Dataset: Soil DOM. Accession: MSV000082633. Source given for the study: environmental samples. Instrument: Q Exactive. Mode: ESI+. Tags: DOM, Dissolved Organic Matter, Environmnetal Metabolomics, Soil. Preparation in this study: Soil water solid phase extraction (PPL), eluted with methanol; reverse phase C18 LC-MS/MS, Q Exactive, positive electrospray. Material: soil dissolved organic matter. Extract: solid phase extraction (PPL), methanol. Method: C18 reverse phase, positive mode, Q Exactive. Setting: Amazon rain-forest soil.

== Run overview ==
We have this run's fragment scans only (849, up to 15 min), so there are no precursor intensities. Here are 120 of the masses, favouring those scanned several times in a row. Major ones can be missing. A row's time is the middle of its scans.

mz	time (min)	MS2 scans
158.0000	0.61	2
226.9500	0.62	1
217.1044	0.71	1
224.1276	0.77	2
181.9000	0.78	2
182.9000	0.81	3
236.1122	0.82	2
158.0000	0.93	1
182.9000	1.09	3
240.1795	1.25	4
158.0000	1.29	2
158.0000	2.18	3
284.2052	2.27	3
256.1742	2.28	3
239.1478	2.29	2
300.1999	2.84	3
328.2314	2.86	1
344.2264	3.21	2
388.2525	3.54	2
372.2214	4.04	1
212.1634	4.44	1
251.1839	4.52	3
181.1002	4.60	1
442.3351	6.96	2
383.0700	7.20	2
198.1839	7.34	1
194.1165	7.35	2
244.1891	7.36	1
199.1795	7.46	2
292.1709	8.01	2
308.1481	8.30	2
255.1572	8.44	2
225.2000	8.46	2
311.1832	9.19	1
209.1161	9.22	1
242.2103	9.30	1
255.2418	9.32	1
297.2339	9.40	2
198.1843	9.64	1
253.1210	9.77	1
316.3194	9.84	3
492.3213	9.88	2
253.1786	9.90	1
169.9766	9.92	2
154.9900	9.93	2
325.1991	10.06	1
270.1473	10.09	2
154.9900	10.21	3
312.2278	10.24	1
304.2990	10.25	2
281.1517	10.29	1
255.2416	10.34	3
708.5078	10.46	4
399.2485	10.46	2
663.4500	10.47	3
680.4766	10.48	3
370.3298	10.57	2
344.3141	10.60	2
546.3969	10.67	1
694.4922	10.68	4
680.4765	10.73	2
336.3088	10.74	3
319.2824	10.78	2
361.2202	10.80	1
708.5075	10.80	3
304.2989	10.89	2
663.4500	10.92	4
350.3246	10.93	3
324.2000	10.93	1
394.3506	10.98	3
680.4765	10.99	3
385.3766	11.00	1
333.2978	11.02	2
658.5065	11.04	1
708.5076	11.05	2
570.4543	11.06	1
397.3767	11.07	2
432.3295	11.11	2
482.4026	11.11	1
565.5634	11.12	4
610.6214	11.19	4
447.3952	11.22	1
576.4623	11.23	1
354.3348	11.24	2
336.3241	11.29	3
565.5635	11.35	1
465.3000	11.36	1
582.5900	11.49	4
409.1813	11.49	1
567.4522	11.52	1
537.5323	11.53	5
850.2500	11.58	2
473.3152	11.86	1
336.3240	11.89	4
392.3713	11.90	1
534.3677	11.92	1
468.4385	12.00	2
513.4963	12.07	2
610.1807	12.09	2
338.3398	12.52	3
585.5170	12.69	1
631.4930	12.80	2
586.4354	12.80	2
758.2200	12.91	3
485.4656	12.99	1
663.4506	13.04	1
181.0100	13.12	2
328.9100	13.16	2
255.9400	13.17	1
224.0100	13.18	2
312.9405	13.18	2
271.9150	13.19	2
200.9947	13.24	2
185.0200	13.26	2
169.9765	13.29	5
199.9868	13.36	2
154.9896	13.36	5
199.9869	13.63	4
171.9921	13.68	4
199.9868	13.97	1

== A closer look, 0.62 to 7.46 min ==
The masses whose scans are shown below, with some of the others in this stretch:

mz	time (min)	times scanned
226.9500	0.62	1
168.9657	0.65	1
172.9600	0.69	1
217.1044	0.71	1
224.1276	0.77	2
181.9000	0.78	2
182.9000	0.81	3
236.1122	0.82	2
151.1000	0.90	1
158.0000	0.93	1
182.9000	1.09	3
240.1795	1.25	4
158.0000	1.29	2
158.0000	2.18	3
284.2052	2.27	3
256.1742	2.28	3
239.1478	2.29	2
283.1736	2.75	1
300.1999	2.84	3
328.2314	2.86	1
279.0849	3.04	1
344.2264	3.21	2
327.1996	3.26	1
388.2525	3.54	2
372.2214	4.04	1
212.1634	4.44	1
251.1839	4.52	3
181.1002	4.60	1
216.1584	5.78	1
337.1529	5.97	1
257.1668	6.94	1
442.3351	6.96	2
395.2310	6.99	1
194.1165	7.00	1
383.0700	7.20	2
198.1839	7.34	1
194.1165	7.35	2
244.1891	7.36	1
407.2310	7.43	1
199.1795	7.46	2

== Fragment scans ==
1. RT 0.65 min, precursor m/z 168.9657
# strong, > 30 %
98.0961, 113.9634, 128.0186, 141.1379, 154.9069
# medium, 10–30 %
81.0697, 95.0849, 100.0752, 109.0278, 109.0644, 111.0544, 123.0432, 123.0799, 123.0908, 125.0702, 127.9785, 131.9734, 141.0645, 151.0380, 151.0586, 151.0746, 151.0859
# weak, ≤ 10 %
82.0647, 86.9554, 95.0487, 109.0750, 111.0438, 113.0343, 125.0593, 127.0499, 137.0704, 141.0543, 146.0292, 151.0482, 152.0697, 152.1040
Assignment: Unknown.

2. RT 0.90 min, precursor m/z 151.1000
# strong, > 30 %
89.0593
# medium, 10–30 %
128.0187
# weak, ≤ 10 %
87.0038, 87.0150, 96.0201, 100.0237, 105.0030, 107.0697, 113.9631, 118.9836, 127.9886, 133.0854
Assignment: Not annotated.

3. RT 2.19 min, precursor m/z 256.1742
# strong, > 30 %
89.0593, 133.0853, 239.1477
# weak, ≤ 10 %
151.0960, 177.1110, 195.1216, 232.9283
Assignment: Best structure, with high confidence: pentaethylene glycol, OCCOCCOCCOCCOCCO (C10H22O6, [M+NH4]+). (p = 0.91). Class: Organooxygen compounds.
Fragment ions: m/z 239.1477 C10H23O6+ (NH3 lost); m/z 177.1110 C8H17O4+ (piece *CCOCCOCCOCCO); m/z 151.0960 C6H15O4+ (piece *OCCOCCOCCO); m/z 133.0853 C6H13O3+ (piece *CCOCCOCCO); m/z 89.0593 C4H9O2+ (piece *CCOCCO)
Ranked candidates for C10H22O6 [M+NH4]+: pentaethylene glycol, OCCOCCOCCOCCOCCO: 91%; none of these: 9%

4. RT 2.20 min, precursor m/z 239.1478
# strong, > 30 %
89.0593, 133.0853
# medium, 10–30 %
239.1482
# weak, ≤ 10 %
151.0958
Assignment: Elutes with scan 3, and together they fit one molecule, C10H22O6, as [M+NH4]+ there and [M+H]+ here. The ion is then C10H23O6+.
Fragment ions: m/z 239.1482 precursor; m/z 133.0853 C6H13O3+ (C4H10O3 lost); m/z 89.0593 C4H9O2+ (C6H14O4 lost)

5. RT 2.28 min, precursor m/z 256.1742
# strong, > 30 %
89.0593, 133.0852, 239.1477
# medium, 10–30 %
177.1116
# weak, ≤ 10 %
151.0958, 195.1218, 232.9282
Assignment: Best structure, with high confidence: pentaethylene glycol, OCCOCCOCCOCCOCCO (C10H22O6, [M+NH4]+). (p = 0.91). Class: Organooxygen compounds.
Fragment ions: m/z 239.1477 C10H23O6+ (NH3 lost); m/z 195.1218 C8H19O5+ (piece *OCCOCCOCCOCCO); m/z 177.1116 C8H17O4+ (piece *CCOCCOCCOCCO); m/z 151.0958 C6H15O4+ (piece *OCCOCCOCCO); m/z 133.0852 C6H13O3+ (piece *CCOCCOCCO); m/z 89.0593 C4H9O2+ (piece *CCOCCO)
Ranked candidates for C10H22O6 [M+NH4]+: pentaethylene glycol, OCCOCCOCCOCCOCCO: 91%; none of these: 9%

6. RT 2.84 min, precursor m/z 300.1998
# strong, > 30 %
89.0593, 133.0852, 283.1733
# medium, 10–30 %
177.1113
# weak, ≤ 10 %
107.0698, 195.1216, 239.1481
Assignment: Best structure, with high confidence: Hexaethylene glycol, OCCOCCOCCOCCOCCOCCO (C12H26O7, [M+NH4]+). (p = 0.95). Class: Organooxygen compounds.
Fragment ions: m/z 283.1733 C12H27O7+ (NH3 lost); m/z 195.1216 C8H19O5+ (piece *OCCOCCOCCOCCO); m/z 133.0852 C6H13O3+ (piece *CCOCCOCCO); m/z 89.0593 C4H9O2+ (piece *CCOCCO)
Ranked candidates for C12H26O7 [M+NH4]+: Hexaethylene glycol, OCCOCCOCCOCCOCCOCCO: 95%; none of these: 5%

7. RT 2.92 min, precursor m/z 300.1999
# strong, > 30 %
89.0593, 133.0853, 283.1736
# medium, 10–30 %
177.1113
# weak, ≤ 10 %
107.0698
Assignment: Best structure, with high confidence: Hexaethylene glycol, OCCOCCOCCOCCOCCOCCO (C12H26O7, [M+NH4]+). (p = 0.95). Class: Organooxygen compounds.
Fragment ions: m/z 283.1736 C12H27O7+ (NH3 lost); m/z 133.0853 C6H13O3+ (piece *CCOCCOCCO); m/z 107.0698 C4H11O3+ (piece *OCCOCCO); m/z 89.0593 C4H9O2+ (piece *CCOCCO)
Ranked candidates for C12H26O7 [M+NH4]+: Hexaethylene glycol, OCCOCCOCCOCCOCCOCCO: 95%; none of these: 5%

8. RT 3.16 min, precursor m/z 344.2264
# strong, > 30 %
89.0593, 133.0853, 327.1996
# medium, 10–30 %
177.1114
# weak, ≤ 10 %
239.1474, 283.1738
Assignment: Best structure, with high confidence: heptaethylene glycol, OCCOCCOCCOCCOCCOCCOCCO (C14H30O8, [M+NH4]+). (p = 0.96). Class: Organooxygen compounds.
Fragment ions: m/z 327.1996 C14H31O8+ (NH3 lost); m/z 177.1114 C8H17O4+ (piece *CCOCCOCCOCCO); m/z 133.0853 C6H13O3+ (piece *CCOCCOCCO); m/z 89.0593 C4H9O2+ (piece *CCOCCO)
Ranked candidates for C14H30O8 [M+NH4]+: heptaethylene glycol, OCCOCCOCCOCCOCCOCCOCCO: 96%; none of these: 4%

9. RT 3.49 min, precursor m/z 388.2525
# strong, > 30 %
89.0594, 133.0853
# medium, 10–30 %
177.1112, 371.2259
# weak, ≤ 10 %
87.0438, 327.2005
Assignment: Best structure, with high confidence: Octaethylene glycol, OCCOCCOCCOCCOCCOCCOCCOCCO (C16H34O9, [M+NH4]+). (p = 0.91). Class: Organooxygen compounds.
Fragment ions: m/z 371.2259 C16H35O9+ (NH3 lost); m/z 177.1112 C8H17O4+ (piece *CCOCCOCCOCCO); m/z 133.0853 C6H13O3+ (piece *CCOCCOCCO); m/z 89.0594 C4H9O2+ (piece *CCOCCO); m/z 87.0438 C4H7O2+
Ranked candidates for C16H34O9 [M+NH4]+: Octaethylene glycol, OCCOCCOCCOCCOCCOCCOCCOCCO: 91%; none of these: 9%

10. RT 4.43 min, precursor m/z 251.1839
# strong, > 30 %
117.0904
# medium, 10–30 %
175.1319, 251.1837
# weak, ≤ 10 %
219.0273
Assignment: Likely formula C12H26O5 ([M+H]+, ion C12H27O5+). (p = 0.99).
Fragment ions: m/z 251.1837 precursor; m/z 175.1319 C9H19O3+ (C3H8O2 lost); m/z 117.0904 C6H13O2+ (C6H14O3 lost)
Ranked candidates for C12H26O5 [M+H]+: CC(O)COCC(C)OC(C)COCC(C)O: 29%; Tetrapropylene glycol, CC(O)COC(C)COC(C)COC(C)CO: 18%; CC(O)COC(C)COCC(C)OCC(C)O: 17%; 1-[2-[2-(2-hydroxypropoxy)propoxy]propoxy]propan-2-ol, CC(O)COCC(C)OCC(C)OCC(C)O: 9%; 3-[3-[3-(3-hydroxypropoxy)propoxy]propoxy]propan-1-ol, OCCCOCCCOCCCOCCCO: 9%; none of these: 18%

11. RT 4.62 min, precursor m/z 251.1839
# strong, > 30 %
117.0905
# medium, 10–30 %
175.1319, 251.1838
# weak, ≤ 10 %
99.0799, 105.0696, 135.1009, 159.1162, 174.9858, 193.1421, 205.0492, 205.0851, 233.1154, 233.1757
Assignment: Likely formula C12H26O5 ([M+H]+, ion C12H27O5+). (p = 0.98). Class: Organooxygen compounds.
Fragment ions: m/z 251.1838 precursor; m/z 175.1319 C9H19O3+ (C3H8O2 lost); m/z 135.1009 C6H15O3+ (C6H12O2 lost); m/z 117.0905 C6H13O2+ (C6H14O3 lost); m/z 99.0799 C6H11O+
Ranked candidates for C12H26O5 [M+H]+: CC(O)COCC(C)OC(C)COCC(C)O: 29%; Tetrapropylene glycol, CC(O)COC(C)COC(C)COC(C)CO: 18%; CC(O)COC(C)COCC(C)OCC(C)O: 17%; 1-[2-[2-(2-hydroxypropoxy)propoxy]propoxy]propan-2-ol, CC(O)COCC(C)OCC(C)OCC(C)O: 9%; 3-[3-[3-(3-hydroxypropoxy)propoxy]propoxy]propan-1-ol, OCCCOCCCOCCCOCCCO: 9%; none of these: 18%

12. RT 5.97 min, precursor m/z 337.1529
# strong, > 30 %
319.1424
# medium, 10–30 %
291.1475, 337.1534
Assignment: Likely formula C20H20N2O3 ([M+H]+, ion C20H21N2O3+). (p = 0.87).
Fragment ions: m/z 337.1534 precursor; m/z 319.1424 C20H19N2O2+ (H2O lost); m/z 291.1475 C19H19N2O+ (CH2O2 lost)
Ranked candidates for C20H20N2O3 [M+H]+: Cc1ccc(-n2ccnc2)cc1C(O)c1c(C)cc(C(=O)O)cc1C: 14%; none of these: 86%

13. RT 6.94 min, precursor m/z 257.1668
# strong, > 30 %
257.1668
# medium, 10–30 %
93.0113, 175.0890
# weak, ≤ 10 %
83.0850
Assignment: Likely formula C13H24N2OS ([M+H]+, ion C13H25N2OS+). (p = 0.98).
Fragment ions: m/z 257.1668 precursor; m/z 175.0890 C7H15N2OS+ (C6H10 lost); m/z 83.0850 C6H11+ (C7H14N2OS lost)

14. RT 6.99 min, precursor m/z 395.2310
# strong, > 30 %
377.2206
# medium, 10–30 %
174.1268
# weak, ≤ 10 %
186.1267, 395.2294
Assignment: Ion formula C24H31N2O3+; adduct and structure open. (p = 0.99).
Fragment ions: m/z 395.2294 precursor; m/z 377.2206 C24H29N2O2+ (H2O lost); m/z 174.1268 C12H16N+

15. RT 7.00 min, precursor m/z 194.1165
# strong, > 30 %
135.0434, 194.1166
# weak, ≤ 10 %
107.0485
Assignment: Ion formula C11H16NO2+; adduct and structure open. (p = 0.99).
Fragment ions: m/z 194.1166 precursor; m/z 135.0434 C8H7O2+ (C3H9N lost); m/z 107.0485 C7H7O+ (C4H9NO lost)

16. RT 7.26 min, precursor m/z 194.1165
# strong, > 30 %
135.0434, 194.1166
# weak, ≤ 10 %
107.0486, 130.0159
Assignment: Ion formula C11H16NO2+; adduct and structure open. (p = 0.99).
Fragment ions: m/z 194.1166 precursor; m/z 135.0434 C8H7O2+ (C3H9N lost); m/z 107.0486 C7H7O+ (C4H9NO lost)

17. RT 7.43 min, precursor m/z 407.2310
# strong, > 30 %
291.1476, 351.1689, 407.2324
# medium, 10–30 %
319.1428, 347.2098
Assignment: Likely formula C25H30N2O3 ([M+H]+, ion C25H31N2O3+). (p = 0.96).
Fragment ions: m/z 407.2324 precursor; m/z 351.1689 C21H23N2O3+ (C4H8 lost); m/z 347.2098 C23H27N2O+ (C2H4O2 lost); m/z 319.1428 C20H19N2O2+ (C5H12O lost); m/z 291.1476 C19H19N2O+ (C6H12O2 lost)

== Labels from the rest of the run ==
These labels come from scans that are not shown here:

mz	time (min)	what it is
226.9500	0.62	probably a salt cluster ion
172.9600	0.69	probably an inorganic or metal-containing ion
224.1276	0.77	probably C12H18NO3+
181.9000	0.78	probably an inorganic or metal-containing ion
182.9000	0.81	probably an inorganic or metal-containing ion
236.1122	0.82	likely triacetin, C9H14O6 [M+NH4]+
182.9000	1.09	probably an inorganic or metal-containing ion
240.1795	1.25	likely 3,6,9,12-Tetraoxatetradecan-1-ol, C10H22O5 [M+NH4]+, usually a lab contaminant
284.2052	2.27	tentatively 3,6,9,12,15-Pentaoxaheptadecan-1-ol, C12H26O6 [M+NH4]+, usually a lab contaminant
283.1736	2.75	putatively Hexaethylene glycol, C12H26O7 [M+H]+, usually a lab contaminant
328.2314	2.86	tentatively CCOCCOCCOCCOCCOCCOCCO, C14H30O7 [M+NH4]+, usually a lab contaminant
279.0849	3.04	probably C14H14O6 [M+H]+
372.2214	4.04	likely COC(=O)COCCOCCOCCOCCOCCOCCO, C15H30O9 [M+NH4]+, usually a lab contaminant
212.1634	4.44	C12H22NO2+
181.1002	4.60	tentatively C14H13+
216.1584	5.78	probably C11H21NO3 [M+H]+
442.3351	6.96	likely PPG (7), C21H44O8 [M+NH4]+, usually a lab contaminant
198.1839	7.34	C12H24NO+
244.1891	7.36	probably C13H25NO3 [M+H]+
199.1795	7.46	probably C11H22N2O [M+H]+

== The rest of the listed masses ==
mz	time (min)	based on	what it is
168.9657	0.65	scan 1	unassigned
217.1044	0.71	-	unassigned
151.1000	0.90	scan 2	unassigned
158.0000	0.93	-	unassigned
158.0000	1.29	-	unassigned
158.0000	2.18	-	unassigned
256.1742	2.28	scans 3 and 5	pentaethylene glycol, C10H22O6 [M+NH4]+, usually a lab contaminant
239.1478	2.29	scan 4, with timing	probably [M+H]+ of the molecule that gives 256.1742 (pentaethylene glycol), usually a lab contaminant
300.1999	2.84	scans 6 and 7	Hexaethylene glycol, C12H26O7 [M+NH4]+, usually a lab contaminant
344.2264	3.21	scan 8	heptaethylene glycol, C14H30O8 [M+NH4]+, usually a lab contaminant
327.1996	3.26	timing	probably [M+H]+ of the molecule that gives 344.2264 (heptaethylene glycol), usually a lab contaminant
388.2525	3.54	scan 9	Octaethylene glycol, C16H34O9 [M+NH4]+, usually a lab contaminant
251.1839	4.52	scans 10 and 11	probably C12H26O5 [M+H]+
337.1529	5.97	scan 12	probably C20H20N2O3 [M+H]+
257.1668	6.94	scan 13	probably C13H24N2OS [M+H]+
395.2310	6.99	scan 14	C24H31N2O3+
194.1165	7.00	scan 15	C11H16NO2+
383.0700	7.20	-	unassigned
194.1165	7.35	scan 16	C11H16NO2+
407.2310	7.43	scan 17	probably C25H30N2O3 [M+H]+

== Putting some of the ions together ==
- At 2.28 min, 2 masses probably come from one molecule, pentaethylene glycol (C10H22O6), usually a lab contaminant: 256.1742 [M+NH4]+ and 239.1478 [M+H]+.
- At 3.21 min, 2 masses probably come from one molecule, heptaethylene glycol (C14H30O8), usually a lab contaminant: 344.2264 [M+NH4]+ and 327.1996 [M+H]+.